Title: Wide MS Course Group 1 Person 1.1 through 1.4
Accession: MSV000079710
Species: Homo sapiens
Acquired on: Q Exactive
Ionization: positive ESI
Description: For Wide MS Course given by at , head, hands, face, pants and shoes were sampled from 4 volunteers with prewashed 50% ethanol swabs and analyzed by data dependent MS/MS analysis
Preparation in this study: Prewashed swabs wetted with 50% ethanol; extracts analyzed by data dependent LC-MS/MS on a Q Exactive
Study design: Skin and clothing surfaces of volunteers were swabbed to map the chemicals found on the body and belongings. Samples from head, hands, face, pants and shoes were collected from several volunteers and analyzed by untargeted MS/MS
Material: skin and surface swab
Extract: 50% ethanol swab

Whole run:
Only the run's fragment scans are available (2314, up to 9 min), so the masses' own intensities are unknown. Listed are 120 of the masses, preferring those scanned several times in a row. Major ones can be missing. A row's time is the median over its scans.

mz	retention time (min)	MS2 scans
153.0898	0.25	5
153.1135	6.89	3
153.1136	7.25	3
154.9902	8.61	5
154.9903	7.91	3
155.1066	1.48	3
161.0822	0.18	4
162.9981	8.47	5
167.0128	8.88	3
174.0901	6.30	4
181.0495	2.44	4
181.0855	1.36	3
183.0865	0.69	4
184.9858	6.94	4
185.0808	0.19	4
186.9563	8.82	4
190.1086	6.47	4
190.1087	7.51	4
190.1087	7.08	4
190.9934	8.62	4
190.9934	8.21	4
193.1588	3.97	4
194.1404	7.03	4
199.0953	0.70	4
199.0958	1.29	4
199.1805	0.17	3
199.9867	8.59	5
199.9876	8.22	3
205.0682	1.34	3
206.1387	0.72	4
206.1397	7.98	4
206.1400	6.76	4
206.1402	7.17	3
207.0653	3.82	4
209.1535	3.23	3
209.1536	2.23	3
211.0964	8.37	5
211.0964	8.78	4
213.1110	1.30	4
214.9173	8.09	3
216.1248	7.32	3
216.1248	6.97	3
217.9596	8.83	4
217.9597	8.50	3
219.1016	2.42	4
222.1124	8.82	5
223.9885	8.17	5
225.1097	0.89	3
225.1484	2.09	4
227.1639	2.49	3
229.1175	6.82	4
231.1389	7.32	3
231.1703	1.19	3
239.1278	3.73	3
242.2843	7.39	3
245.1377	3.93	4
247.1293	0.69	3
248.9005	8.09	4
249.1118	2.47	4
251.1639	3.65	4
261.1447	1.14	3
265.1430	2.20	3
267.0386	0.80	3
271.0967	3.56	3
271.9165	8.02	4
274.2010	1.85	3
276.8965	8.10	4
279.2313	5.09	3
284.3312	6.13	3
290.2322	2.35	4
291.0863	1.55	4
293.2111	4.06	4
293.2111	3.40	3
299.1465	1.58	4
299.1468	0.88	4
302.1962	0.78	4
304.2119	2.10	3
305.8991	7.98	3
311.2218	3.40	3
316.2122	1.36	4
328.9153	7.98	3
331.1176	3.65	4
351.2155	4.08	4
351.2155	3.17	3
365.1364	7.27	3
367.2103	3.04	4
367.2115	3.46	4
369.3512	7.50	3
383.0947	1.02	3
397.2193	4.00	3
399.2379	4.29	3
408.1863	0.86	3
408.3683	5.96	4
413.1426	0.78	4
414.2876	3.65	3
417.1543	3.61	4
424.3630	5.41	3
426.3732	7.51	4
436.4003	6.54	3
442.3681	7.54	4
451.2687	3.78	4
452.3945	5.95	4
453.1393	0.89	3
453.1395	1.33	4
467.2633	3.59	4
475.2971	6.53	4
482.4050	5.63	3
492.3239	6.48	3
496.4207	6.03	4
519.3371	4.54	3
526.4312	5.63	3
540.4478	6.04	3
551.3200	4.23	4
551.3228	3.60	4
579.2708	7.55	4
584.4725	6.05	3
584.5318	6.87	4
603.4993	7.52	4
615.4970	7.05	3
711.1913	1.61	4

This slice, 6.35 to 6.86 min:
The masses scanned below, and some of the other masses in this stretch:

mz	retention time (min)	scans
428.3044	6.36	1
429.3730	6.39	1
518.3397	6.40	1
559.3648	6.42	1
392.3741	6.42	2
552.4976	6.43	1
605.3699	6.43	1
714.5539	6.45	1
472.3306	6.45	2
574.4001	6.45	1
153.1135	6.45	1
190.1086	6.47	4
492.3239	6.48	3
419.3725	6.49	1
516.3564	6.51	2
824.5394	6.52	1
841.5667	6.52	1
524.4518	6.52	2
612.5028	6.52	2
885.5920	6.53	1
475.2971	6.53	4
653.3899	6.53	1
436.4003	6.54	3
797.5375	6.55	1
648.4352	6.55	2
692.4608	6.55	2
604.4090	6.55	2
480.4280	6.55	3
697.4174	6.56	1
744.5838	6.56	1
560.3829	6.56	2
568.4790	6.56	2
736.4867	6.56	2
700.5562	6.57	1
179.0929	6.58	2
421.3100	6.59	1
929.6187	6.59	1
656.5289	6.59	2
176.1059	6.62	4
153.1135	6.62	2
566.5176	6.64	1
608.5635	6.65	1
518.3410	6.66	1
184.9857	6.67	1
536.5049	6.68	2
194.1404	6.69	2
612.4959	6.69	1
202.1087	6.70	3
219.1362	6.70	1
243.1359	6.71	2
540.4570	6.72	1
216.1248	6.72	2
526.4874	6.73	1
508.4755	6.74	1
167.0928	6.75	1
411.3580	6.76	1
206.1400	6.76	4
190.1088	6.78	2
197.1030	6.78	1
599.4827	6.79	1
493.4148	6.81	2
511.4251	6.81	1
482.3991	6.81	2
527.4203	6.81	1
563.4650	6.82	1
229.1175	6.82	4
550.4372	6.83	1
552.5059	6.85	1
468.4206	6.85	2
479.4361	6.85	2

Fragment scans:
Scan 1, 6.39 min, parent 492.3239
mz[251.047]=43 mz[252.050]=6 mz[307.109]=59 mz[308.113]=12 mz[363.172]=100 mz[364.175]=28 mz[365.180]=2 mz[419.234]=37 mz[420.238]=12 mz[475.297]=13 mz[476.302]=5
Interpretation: [M+NH4]+ of C28H43O4P; best candidate, uncertain: bis(2,4-ditert-butylphenyl) hydrogen phosphate, CC(C)(C)c1ccc(OP(=O)(O)Oc2ccc(C(C)(C)C)cc2C(C)(C)C)c(C(C)(C)C)c1. (p = 0.64). Class: Organic phosphoric acids and derivatives.
Candidates for C28H43O4P [M+NH4]+, with the chance of each:
- bis(2,4-ditert-butylphenyl) hydrogen phosphate, CC(C)(C)c1ccc(OP(=O)(O)Oc2ccc(C(C)(C)C)cc2C(C)(C)C)c(C(C)(C)C)c1, p=64%
- bis(2,6-ditert-butylphenyl) hydrogen phosphate, CC(C)(C)c1cccc(C(C)(C)C)c1OP(=O)(O)Oc1c(C(C)(C)C)cccc1C(C)(C)C, p=4%
- bis(3,5-ditert-butylphenyl) hydrogen phosphate, CC(C)(C)c1cc(OP(=O)(O)Oc2cc(C(C)(C)C)cc(C(C)(C)C)c2)cc(C(C)(C)C)c1, p=3%
- other, p=29%
Fragment ions:
- 251.047 C12H12O4P+
- 307.109 C16H20O4P+
- 363.172 C20H28O4P+
- 419.234 C24H36O4P+ (loss of C4H11N)
- 475.297 C28H44O4P+ (loss of NH3)

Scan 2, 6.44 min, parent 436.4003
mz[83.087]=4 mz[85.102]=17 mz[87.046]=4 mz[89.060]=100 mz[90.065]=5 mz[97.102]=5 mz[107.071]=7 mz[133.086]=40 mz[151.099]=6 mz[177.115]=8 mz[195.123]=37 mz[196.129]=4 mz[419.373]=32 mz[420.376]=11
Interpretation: Likely 2-[2-[2-(2-hexadecoxyethoxy)ethoxy]ethoxy]ethanol, CCCCCCCCCCCCCCCCOCCOCCOCCOCCO or a close isomer (C24H50O5, [M+NH4]+). (p = 0.72). Class: Organooxygen compounds.
Fragment ions:
- 85.102 C6H13+
- 97.102 C7H13+
- 107.071 C4H11O3+
- 195.123 C8H19O5+
- 419.373 C24H51O5+ (loss of NH3)

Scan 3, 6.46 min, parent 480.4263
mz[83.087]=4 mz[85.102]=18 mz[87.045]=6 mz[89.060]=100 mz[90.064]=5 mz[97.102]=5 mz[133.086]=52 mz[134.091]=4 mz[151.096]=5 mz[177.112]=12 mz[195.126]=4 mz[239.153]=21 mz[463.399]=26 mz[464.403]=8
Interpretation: Ion C26H58NO6+, likely [M+NH4]+ of C26H54O6; structure open. (p = 0.96). Class: Organooxygen compounds.
Fragment ions:
- 85.102 C6H13+
- 87.045 C4H7O2+
- 97.102 C7H13+
- 151.096 C6H15O4+
- 463.399 C26H55O6+ (loss of NH3)

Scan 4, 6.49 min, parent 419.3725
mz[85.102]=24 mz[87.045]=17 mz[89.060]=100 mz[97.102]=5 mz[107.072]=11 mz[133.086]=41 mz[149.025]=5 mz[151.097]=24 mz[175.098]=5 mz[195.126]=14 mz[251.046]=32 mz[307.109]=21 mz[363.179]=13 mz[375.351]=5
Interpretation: Comes out with scan 2, and together they fit one molecule, C24H50O5, as [M+NH4]+ there and [M+H]+ here. That would make the ion C24H51O5+.
Fragment ions:
- 85.102 C6H13+
- 87.045 C4H7O2+
- 97.102 C7H13+
- 151.097 C6H15O4+
- 175.098 C8H15O4+

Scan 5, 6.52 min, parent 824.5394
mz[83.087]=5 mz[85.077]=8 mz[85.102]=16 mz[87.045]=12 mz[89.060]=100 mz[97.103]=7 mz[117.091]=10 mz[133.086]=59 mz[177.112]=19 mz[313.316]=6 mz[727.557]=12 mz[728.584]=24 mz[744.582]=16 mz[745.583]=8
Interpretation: Ion C38H82NO15S+, likely [M+NH4]+ of C38H78O15S; structure open. (p = 0.73).
Candidates for C38H78O15S [M+NH4]+, with the chance of each:
- CCCCCCCCCCCCCCCCOCCOCCOCCOCCOCCOCCOCCOCCOCCOCCOCCOS(=O)(=O)O (in silico), p=16%
- other, p=84%
Fragment ions:
- 85.102 C6H13+
- 89.060 C4H9O2+
- 117.091 C6H13O2+
- 133.086 C6H13O3+
- 177.112 C8H17O4+
- 727.557 C38H79O12+ (loss of H3NO3S)

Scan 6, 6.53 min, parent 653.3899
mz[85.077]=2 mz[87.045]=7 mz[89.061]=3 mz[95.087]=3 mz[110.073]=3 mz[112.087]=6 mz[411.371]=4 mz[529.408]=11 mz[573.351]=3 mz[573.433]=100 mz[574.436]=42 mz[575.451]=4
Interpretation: Likely CCCCCCCCCCCCCCCCOCCOCCOCCOCCOCCOCCOCCOS(=O)(=O)O or a close isomer (C30H62O11S, [M+Na]+). (p = 0.71).
Fragment ions:
- 87.045 C4H7O2+
- 529.408 C28H58NaO7+
- 573.433 C30H62NaO8+ (loss of SO3)

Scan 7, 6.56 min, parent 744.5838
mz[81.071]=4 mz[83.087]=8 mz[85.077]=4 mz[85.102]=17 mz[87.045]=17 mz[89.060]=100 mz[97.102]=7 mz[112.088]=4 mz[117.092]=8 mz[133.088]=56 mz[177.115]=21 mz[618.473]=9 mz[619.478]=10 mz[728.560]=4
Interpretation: Fragments with one fitting formula: 89.060 C4H9O2+, 87.045 C4H7O2+, 85.102 C6H13+. Possible markers: 89.060 (polyethylene glycol unit). No confident formula. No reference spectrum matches.

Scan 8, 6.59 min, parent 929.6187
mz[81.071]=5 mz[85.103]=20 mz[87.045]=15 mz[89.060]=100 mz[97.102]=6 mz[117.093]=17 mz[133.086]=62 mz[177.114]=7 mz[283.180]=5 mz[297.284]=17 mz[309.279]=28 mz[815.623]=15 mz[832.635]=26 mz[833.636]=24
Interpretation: Fragments with one fitting formula: 133.086 C6H13O3+, 89.060 C4H9O2+. Possible markers: 133.086 (polyethylene glycol unit), 89.060 (polyethylene glycol unit). No confident formula. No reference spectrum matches.

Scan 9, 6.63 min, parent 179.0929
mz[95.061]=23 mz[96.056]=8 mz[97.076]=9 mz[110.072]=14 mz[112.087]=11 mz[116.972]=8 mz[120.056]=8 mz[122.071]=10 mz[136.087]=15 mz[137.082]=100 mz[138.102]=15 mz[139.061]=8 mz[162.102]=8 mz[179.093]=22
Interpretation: Ion C8H11N4O+, likely [M+H]+ of C8H10N4O; structure open. (p = 0.83).
Fragment ions:
- 95.061 C5H7N2+ (loss of C3H4N2O)
- 96.056 C4H6N3+ (loss of C4H5NO)
- 97.076 C5H9N2+ (loss of C3H2N2O)
- 110.072 C5H8N3+ (loss of C3H3NO)
- 112.087 C5H10N3+ (loss of C3HNO)
- 120.056 C6H6N3+ (loss of C2H5NO)
- 122.071 C6H8N3+ (loss of C2H3NO)
- 136.087 C7H10N3+ (loss of HNCO)
- 137.082 C6H9N4+ (loss of C2H2O)
- 139.061 C5H7N4O+ (loss of C3H4)
- 179.093 C8H11N4O+ precursor

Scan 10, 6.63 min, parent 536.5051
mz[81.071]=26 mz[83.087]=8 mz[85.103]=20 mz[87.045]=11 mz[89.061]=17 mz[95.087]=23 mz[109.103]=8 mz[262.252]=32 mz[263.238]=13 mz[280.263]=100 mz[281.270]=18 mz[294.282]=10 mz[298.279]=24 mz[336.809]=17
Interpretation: The ion is C34H66NO3+.

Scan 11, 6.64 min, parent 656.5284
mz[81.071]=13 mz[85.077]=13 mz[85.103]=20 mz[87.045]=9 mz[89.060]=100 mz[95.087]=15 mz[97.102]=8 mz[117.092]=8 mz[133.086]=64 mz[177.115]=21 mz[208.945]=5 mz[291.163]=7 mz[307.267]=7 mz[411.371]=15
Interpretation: Fragments with one fitting formula: 133.086 C6H13O3+, 89.060 C4H9O2+. Possible markers: 133.086 (polyethylene glycol unit), 89.060 (polyethylene glycol unit). No confident formula. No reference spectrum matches.

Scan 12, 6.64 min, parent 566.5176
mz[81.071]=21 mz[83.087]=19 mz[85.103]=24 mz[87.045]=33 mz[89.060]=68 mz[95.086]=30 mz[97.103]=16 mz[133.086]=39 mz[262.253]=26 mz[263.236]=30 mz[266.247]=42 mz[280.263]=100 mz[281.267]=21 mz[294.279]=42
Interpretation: Fragments with one fitting formula: 133.086 C6H13O3+, 95.086 C7H11+, 89.060 C4H9O2+, 87.045 C4H7O2+, 81.071 C6H9+. Possible markers: 133.086 (polyethylene glycol unit), 89.060 (polyethylene glycol unit). No confident formula. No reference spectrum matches.

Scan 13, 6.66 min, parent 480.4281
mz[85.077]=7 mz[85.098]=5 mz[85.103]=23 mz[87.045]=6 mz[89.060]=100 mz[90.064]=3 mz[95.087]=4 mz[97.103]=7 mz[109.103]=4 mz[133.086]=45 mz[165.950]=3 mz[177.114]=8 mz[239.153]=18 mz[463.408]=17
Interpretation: Fragments with one fitting formula: 133.086 C6H13O3+, 89.060 C4H9O2+. Possible markers: 133.086 (polyethylene glycol unit), 89.060 (polyethylene glycol unit). No confident formula. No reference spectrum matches.

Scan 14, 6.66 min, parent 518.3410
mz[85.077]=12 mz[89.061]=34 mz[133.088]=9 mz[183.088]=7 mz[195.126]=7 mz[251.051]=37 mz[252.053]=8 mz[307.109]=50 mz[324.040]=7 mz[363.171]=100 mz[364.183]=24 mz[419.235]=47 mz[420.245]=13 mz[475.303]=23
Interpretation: Ion formula probably C30H49NO4P+. (p = 0.70).
Candidates for C30H45O4P [M+NH4]+, with the chance of each:
- C=COP(=O)(Oc1ccc(C(C)(C)C)cc1C(C)(C)C)Oc1ccc(C(C)(C)C)cc1C(C)(C)C (in silico), p=18%
- other, p=82%
Fragment ions:
- 307.109 C16H20O4P+
- 363.171 C20H28O4P+
- 419.235 C24H36O4P+ (loss of C6H13N)

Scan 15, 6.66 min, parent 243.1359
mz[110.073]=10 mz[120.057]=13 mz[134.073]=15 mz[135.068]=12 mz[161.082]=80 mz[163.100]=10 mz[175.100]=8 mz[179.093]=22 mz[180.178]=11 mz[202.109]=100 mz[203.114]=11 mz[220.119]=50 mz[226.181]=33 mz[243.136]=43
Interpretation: The ion is C12H15N6+. Another ion of the same compound would help confirm this. (p = 0.95).
Fragment ions:
- 161.082 C8H9N4+ (loss of C4H6N2)
- 202.109 C10H12N5+ (loss of C2H3N)
- 243.136 C12H15N6+ precursor

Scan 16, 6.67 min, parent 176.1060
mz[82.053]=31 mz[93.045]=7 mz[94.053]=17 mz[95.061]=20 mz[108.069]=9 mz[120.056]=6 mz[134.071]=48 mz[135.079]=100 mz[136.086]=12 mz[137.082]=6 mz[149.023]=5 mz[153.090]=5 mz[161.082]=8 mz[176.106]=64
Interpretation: Fragments with one fitting formula: 137.082 C6H9N4+, 134.071 C7H8N3+, 120.056 C6H6N3+. No confident formula. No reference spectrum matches.

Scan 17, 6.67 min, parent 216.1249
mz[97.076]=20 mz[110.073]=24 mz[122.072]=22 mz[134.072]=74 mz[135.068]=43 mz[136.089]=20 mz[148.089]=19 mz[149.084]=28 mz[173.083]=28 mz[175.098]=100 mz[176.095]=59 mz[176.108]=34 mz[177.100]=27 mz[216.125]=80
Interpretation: Ion formula probably C11H14N5+. The call may need more than this one scan. Much of the strong signal is not assigned to this ion.

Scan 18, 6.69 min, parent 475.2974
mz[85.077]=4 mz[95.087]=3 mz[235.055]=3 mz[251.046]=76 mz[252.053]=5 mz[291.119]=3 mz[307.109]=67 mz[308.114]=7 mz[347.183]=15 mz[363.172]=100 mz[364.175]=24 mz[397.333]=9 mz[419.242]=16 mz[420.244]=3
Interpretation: This mass peaks at the same time as that of scan 1, and together they fit one molecule, C28H43O4P, as [M+NH4]+ there and [M+H]+ here. That would make the ion C28H44O4P+.
Fragment ions:
- 251.046 C12H12O4P+
- 307.109 C16H20O4P+
- 363.172 C20H28O4P+

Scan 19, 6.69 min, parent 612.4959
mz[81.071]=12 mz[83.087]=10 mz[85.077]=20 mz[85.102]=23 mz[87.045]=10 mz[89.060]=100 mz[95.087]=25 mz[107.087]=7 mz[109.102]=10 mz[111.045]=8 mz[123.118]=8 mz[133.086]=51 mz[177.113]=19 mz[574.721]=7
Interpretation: Fragments with one fitting formula: 133.086 C6H13O3+, 89.060 C4H9O2+. Possible markers: 133.086 (polyethylene glycol unit), 89.060 (polyethylene glycol unit). No confident formula. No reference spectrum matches.

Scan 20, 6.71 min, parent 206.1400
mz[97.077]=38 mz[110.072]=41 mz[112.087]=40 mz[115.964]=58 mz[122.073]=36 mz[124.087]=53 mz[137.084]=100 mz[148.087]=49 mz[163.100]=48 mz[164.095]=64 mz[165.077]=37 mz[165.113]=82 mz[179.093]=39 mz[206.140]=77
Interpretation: Ion formula probably C10H16N5+. The call may need more than this one scan. Much of the strong signal is not assigned to this ion.

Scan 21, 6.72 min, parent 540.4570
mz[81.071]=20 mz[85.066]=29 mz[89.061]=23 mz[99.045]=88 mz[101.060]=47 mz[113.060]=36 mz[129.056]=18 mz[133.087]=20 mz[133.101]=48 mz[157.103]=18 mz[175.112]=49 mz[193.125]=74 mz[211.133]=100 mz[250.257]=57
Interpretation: Fragments with one fitting formula: 133.101 C10H13+, 113.060 C6H9O2+, 101.060 C5H9O2+, 99.045 C5H7O2+. No confident formula. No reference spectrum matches.

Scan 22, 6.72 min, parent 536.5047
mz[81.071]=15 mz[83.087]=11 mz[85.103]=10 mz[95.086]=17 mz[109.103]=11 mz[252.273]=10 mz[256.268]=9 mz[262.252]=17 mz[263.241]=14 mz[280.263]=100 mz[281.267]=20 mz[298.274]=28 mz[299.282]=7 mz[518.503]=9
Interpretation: Ion formula probably C34H66NO3+. This scan alone may not settle the call. (p = 0.83).
Fragment ions:
- 95.086 C7H11+
- 262.252 C18H32N+
- 280.263 C18H34NO+
- 298.274 C18H36NO2+

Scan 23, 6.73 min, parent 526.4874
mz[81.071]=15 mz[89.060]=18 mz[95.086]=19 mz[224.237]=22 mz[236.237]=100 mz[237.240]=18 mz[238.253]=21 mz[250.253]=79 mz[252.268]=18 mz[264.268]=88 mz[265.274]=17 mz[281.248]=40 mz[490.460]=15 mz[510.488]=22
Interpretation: Fragments with one fitting formula: 95.086 C7H11+, 89.060 C4H9O2+. Possible markers: 89.060 (polyethylene glycol unit). No confident formula. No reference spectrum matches.

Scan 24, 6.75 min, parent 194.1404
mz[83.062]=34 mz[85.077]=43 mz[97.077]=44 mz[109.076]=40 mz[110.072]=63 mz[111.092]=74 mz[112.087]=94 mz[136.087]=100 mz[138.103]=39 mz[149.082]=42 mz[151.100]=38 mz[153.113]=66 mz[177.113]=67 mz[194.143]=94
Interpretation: Precursor loses NH3 to 177.113, C2H7N to 149.082. Ranked ion formulas (unconfirmed): C9H16N5+, score 0.69. Under C9H16N5+: fragment formulas: 153.113 C7H13N4+, 149.082 C7H9N4+, 138.103 C7H12N3+, 136.087 C7H10N3+, 112.087 C5H10N3+, 111.092 C6H11N2+, 110.072 C5H8N3+, 109.076 C6H9N2+. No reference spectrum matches.

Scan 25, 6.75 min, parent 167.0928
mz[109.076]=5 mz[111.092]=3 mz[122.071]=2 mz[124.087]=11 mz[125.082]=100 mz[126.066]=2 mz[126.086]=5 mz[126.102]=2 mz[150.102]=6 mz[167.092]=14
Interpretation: Ion C7H11N4O+, likely [M+H]+ of C7H10N4O; structure open. (p = 0.95). Class: Organonitrogen compounds.
Candidates for C7H10N4O [M+H]+, with the chance of each:
- CC(=O)Nc1nc(C)nc(C)n1 (in silico), p=6%
- CC(=O)Nc1nnc(C)c(C)n1 (in silico), p=5%
- N-[6-(methylamino)pyrimidin-4-yl]acetamide, CNc1cc(NC(C)=O)ncn1, p=4%
- other, p=85%
Fragment ions:
- 109.076 C6H9N2+ (loss of CH2N2O)
- 124.087 C6H10N3+ (loss of HNCO)
- 125.082 C5H9N4+ (loss of C2H2O)
- 167.092 C7H11N4O+ precursor

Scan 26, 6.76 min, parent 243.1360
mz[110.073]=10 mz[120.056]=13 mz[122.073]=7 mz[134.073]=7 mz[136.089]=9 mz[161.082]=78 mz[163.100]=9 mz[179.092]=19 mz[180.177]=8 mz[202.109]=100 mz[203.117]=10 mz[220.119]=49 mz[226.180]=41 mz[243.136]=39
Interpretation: The ion is C12H15N6+. Another ion of the same compound would help confirm this. (p = 0.95).
Fragment ions:
- 120.056 C6H6N3+
- 161.082 C8H9N4+ (loss of C4H6N2)
- 202.109 C10H12N5+ (loss of C2H3N)
- 243.136 C12H15N6+ precursor

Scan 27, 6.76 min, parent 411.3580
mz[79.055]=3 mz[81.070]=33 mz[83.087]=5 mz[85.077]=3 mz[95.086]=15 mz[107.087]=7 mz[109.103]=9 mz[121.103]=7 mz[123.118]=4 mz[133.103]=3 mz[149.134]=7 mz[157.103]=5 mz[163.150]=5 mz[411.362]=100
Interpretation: Fragments with one fitting formula: 95.086 C7H11+, 81.070 C6H9+. Ranked ion formulas (unconfirmed): C24H47N2O3+, score 0.09. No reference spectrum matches.

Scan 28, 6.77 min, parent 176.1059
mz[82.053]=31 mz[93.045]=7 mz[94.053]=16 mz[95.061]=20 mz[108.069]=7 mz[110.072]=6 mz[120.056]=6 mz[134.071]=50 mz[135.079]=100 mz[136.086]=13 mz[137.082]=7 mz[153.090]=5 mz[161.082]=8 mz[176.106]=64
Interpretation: Fragments with one fitting formula: 137.082 C6H9N4+, 134.071 C7H8N3+, 120.056 C6H6N3+, 110.072 C5H8N3+. No confident formula. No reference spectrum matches.

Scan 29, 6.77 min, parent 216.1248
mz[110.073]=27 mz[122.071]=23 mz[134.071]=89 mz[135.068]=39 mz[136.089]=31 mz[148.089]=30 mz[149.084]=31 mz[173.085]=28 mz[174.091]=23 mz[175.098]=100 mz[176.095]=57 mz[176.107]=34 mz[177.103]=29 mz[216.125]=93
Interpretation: Ion formula probably C11H14N5+. The call may need more than this one scan. Much of the strong signal is not assigned to this ion.

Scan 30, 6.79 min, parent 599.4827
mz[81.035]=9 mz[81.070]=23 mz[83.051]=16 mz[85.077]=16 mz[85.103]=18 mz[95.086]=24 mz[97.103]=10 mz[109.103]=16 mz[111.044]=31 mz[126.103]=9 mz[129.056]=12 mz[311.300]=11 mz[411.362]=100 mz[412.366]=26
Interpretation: Fragments with one fitting formula: 111.044 C6H7O2+, 95.086 C7H11+, 81.070 C6H9+. Ranked ion formulas (unconfirmed): C42H63O2+, score 0.20. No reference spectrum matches.

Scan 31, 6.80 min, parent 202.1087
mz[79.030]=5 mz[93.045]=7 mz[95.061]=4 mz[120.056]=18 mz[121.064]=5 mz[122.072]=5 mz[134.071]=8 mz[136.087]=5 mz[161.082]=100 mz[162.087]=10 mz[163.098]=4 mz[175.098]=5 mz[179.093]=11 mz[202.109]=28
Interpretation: The ion is C10H12N5+. (p = 0.99).
Fragment ions:
- 79.030 C4H3N2+
- 93.045 C5H5N2+
- 95.061 C5H7N2+
- 120.056 C6H6N3+ (loss of C4H6N2)
- 122.072 C6H8N3+ (loss of C4H4N2)
- 134.071 C7H8N3+ (loss of C3H4N2)
- 136.087 C7H10N3+ (loss of C3H2N2)
- 161.082 C8H9N4+ (loss of C2H3N)
- 163.098 C8H11N4+ (loss of C2HN)
- 175.098 C9H11N4+ (loss of HCN)
- 202.109 C10H12N5+ precursor

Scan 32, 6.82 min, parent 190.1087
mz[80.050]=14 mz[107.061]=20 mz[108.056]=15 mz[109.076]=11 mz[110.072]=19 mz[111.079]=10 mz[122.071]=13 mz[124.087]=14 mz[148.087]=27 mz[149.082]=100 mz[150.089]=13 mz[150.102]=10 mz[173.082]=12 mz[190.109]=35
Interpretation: The ion is C9H12N5+. (p = 0.97).
Fragment ions:
- 80.050 C5H6N+
- 107.061 C6H7N2+ (loss of C3H5N3)
- 108.056 C5H6N3+ (loss of C4H6N2)
- 109.076 C6H9N2+ (loss of C3H3N3)
- 110.072 C5H8N3+ (loss of C4H4N2)
- 122.071 C6H8N3+ (loss of C3H4N2)
- 124.087 C6H10N3+ (loss of C3H2N2)
- 148.087 C8H10N3+ (loss of CH2N2)
- 149.082 C7H9N4+ (loss of C2H3N)
- 150.102 C8H12N3+ (loss of CN2)
- 173.082 C9H9N4+ (loss of NH3)
- 190.109 C9H12N5+ precursor

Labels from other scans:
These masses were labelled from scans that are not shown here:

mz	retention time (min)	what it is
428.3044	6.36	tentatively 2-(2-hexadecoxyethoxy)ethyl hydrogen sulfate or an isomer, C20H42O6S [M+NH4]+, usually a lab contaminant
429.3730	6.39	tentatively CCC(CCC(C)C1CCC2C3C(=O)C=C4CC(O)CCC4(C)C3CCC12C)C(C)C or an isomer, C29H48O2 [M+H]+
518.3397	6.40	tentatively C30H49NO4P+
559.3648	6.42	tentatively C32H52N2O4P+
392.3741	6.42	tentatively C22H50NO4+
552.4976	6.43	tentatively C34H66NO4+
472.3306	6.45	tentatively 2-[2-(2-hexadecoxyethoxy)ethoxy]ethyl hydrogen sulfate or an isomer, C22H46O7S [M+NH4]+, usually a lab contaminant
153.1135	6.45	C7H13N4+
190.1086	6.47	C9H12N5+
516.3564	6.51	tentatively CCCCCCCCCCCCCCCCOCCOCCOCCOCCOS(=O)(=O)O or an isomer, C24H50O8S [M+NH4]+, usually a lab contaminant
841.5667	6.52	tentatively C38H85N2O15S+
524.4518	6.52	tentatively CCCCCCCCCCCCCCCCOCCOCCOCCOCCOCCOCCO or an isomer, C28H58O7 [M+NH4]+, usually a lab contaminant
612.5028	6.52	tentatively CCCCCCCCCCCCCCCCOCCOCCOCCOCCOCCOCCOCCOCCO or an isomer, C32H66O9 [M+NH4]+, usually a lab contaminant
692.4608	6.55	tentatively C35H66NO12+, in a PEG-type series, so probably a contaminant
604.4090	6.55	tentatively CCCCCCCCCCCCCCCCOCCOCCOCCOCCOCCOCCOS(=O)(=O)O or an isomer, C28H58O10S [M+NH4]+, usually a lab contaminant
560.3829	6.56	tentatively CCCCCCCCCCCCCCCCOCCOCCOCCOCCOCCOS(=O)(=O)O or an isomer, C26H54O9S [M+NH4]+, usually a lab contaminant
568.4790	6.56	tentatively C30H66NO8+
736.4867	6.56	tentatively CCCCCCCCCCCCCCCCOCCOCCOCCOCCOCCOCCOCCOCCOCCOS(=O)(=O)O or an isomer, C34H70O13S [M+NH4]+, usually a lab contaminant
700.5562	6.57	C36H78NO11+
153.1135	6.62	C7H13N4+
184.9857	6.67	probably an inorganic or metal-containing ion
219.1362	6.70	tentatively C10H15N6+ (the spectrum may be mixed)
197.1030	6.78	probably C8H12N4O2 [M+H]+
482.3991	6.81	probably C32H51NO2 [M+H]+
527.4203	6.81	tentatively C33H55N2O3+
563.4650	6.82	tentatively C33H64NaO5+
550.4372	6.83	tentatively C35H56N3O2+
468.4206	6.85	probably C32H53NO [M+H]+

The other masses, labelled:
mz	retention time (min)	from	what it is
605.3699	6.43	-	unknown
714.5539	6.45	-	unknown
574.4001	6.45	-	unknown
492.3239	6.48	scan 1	tentatively bis(2,4-ditert-butylphenyl) hydrogen phosphate, C28H43O4P [M+NH4]+, usually a lab contaminant
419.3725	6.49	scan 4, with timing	probably [M+H]+ of the molecule that gives 436.4003 (C24H50O5), usually a lab contaminant
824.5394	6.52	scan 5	probably C38H78O15S [M+NH4]+
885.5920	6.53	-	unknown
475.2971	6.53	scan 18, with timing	probably [M+H]+ of the molecule that gives 492.3239 (C28H43O4P), usually a lab contaminant
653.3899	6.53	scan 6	likely CCCCCCCCCCCCCCCCOCCOCCOCCOCCOCCOCCOCCOS(=O)(=O)O or an isomer, C30H62O11S [M+Na]+, usually a lab contaminant
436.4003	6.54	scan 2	likely 2-[2-[2-(2-hexadecoxyethoxy)ethoxy]ethoxy]ethanol or an isomer, C24H50O5 [M+NH4]+, usually a lab contaminant
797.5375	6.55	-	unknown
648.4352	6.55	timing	probably [M+NH4]+ of the molecule that gives 653.3899 (C30H62O11S), usually a lab contaminant
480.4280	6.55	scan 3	probably C26H54O6 [M+NH4]+
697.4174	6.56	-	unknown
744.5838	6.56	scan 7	unknown
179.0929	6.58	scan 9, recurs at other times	probably C8H10N4O [M+H]+ (perhaps background, or a peak's tail)
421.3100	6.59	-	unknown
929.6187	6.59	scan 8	unknown
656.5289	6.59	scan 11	unknown
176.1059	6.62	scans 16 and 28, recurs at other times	unknown (perhaps background, or a peak's tail)
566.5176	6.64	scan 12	unknown
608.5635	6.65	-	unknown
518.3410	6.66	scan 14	tentatively C30H49NO4P+
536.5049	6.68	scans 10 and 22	probably C34H66NO3+
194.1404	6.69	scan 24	unknown
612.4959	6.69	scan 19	unknown
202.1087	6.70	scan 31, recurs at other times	C10H12N5+ (perhaps background, or a peak's tail)
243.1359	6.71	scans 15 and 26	probably C12H15N6+
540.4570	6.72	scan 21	unknown
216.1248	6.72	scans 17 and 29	tentatively C11H14N5+ (the spectrum may be mixed)
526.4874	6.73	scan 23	unknown
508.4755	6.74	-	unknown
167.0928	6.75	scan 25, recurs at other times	probably C7H10N4O [M+H]+ (perhaps background, or a peak's tail)
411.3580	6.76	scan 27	unknown
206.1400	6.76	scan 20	tentatively C10H16N5+ (the spectrum may be mixed)
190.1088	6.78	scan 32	C9H12N5+
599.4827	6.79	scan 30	unknown
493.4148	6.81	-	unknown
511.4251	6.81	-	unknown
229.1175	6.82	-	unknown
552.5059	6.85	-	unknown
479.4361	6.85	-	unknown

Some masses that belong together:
- At 6.48 min, 2 masses probably come from one molecule, tentatively bis(2,4-ditert-butylphenyl) hydrogen phosphate (C28H43O4P), usually a lab contaminant: 492.3239 [M+NH4]+ and 475.2971 [M+H]+.
- At 6.53 min, 2 masses probably come from one molecule, likely CCCCCCCCCCCCCCCCOCCOCCOCCOCCOCCOCCOCCOS(=O)(=O)O or an isomer (C30H62O11S), usually a lab contaminant: 653.3899 [M+Na]+ and 648.4352 [M+NH4]+.
- At 6.54 min, 2 masses probably come from one molecule, likely 2-[2-[2-(2-hexadecoxyethoxy)ethoxy]ethoxy]ethanol or an isomer (C24H50O5), usually a lab contaminant: 436.4003 [M+NH4]+ and 419.3725 [M+H]+.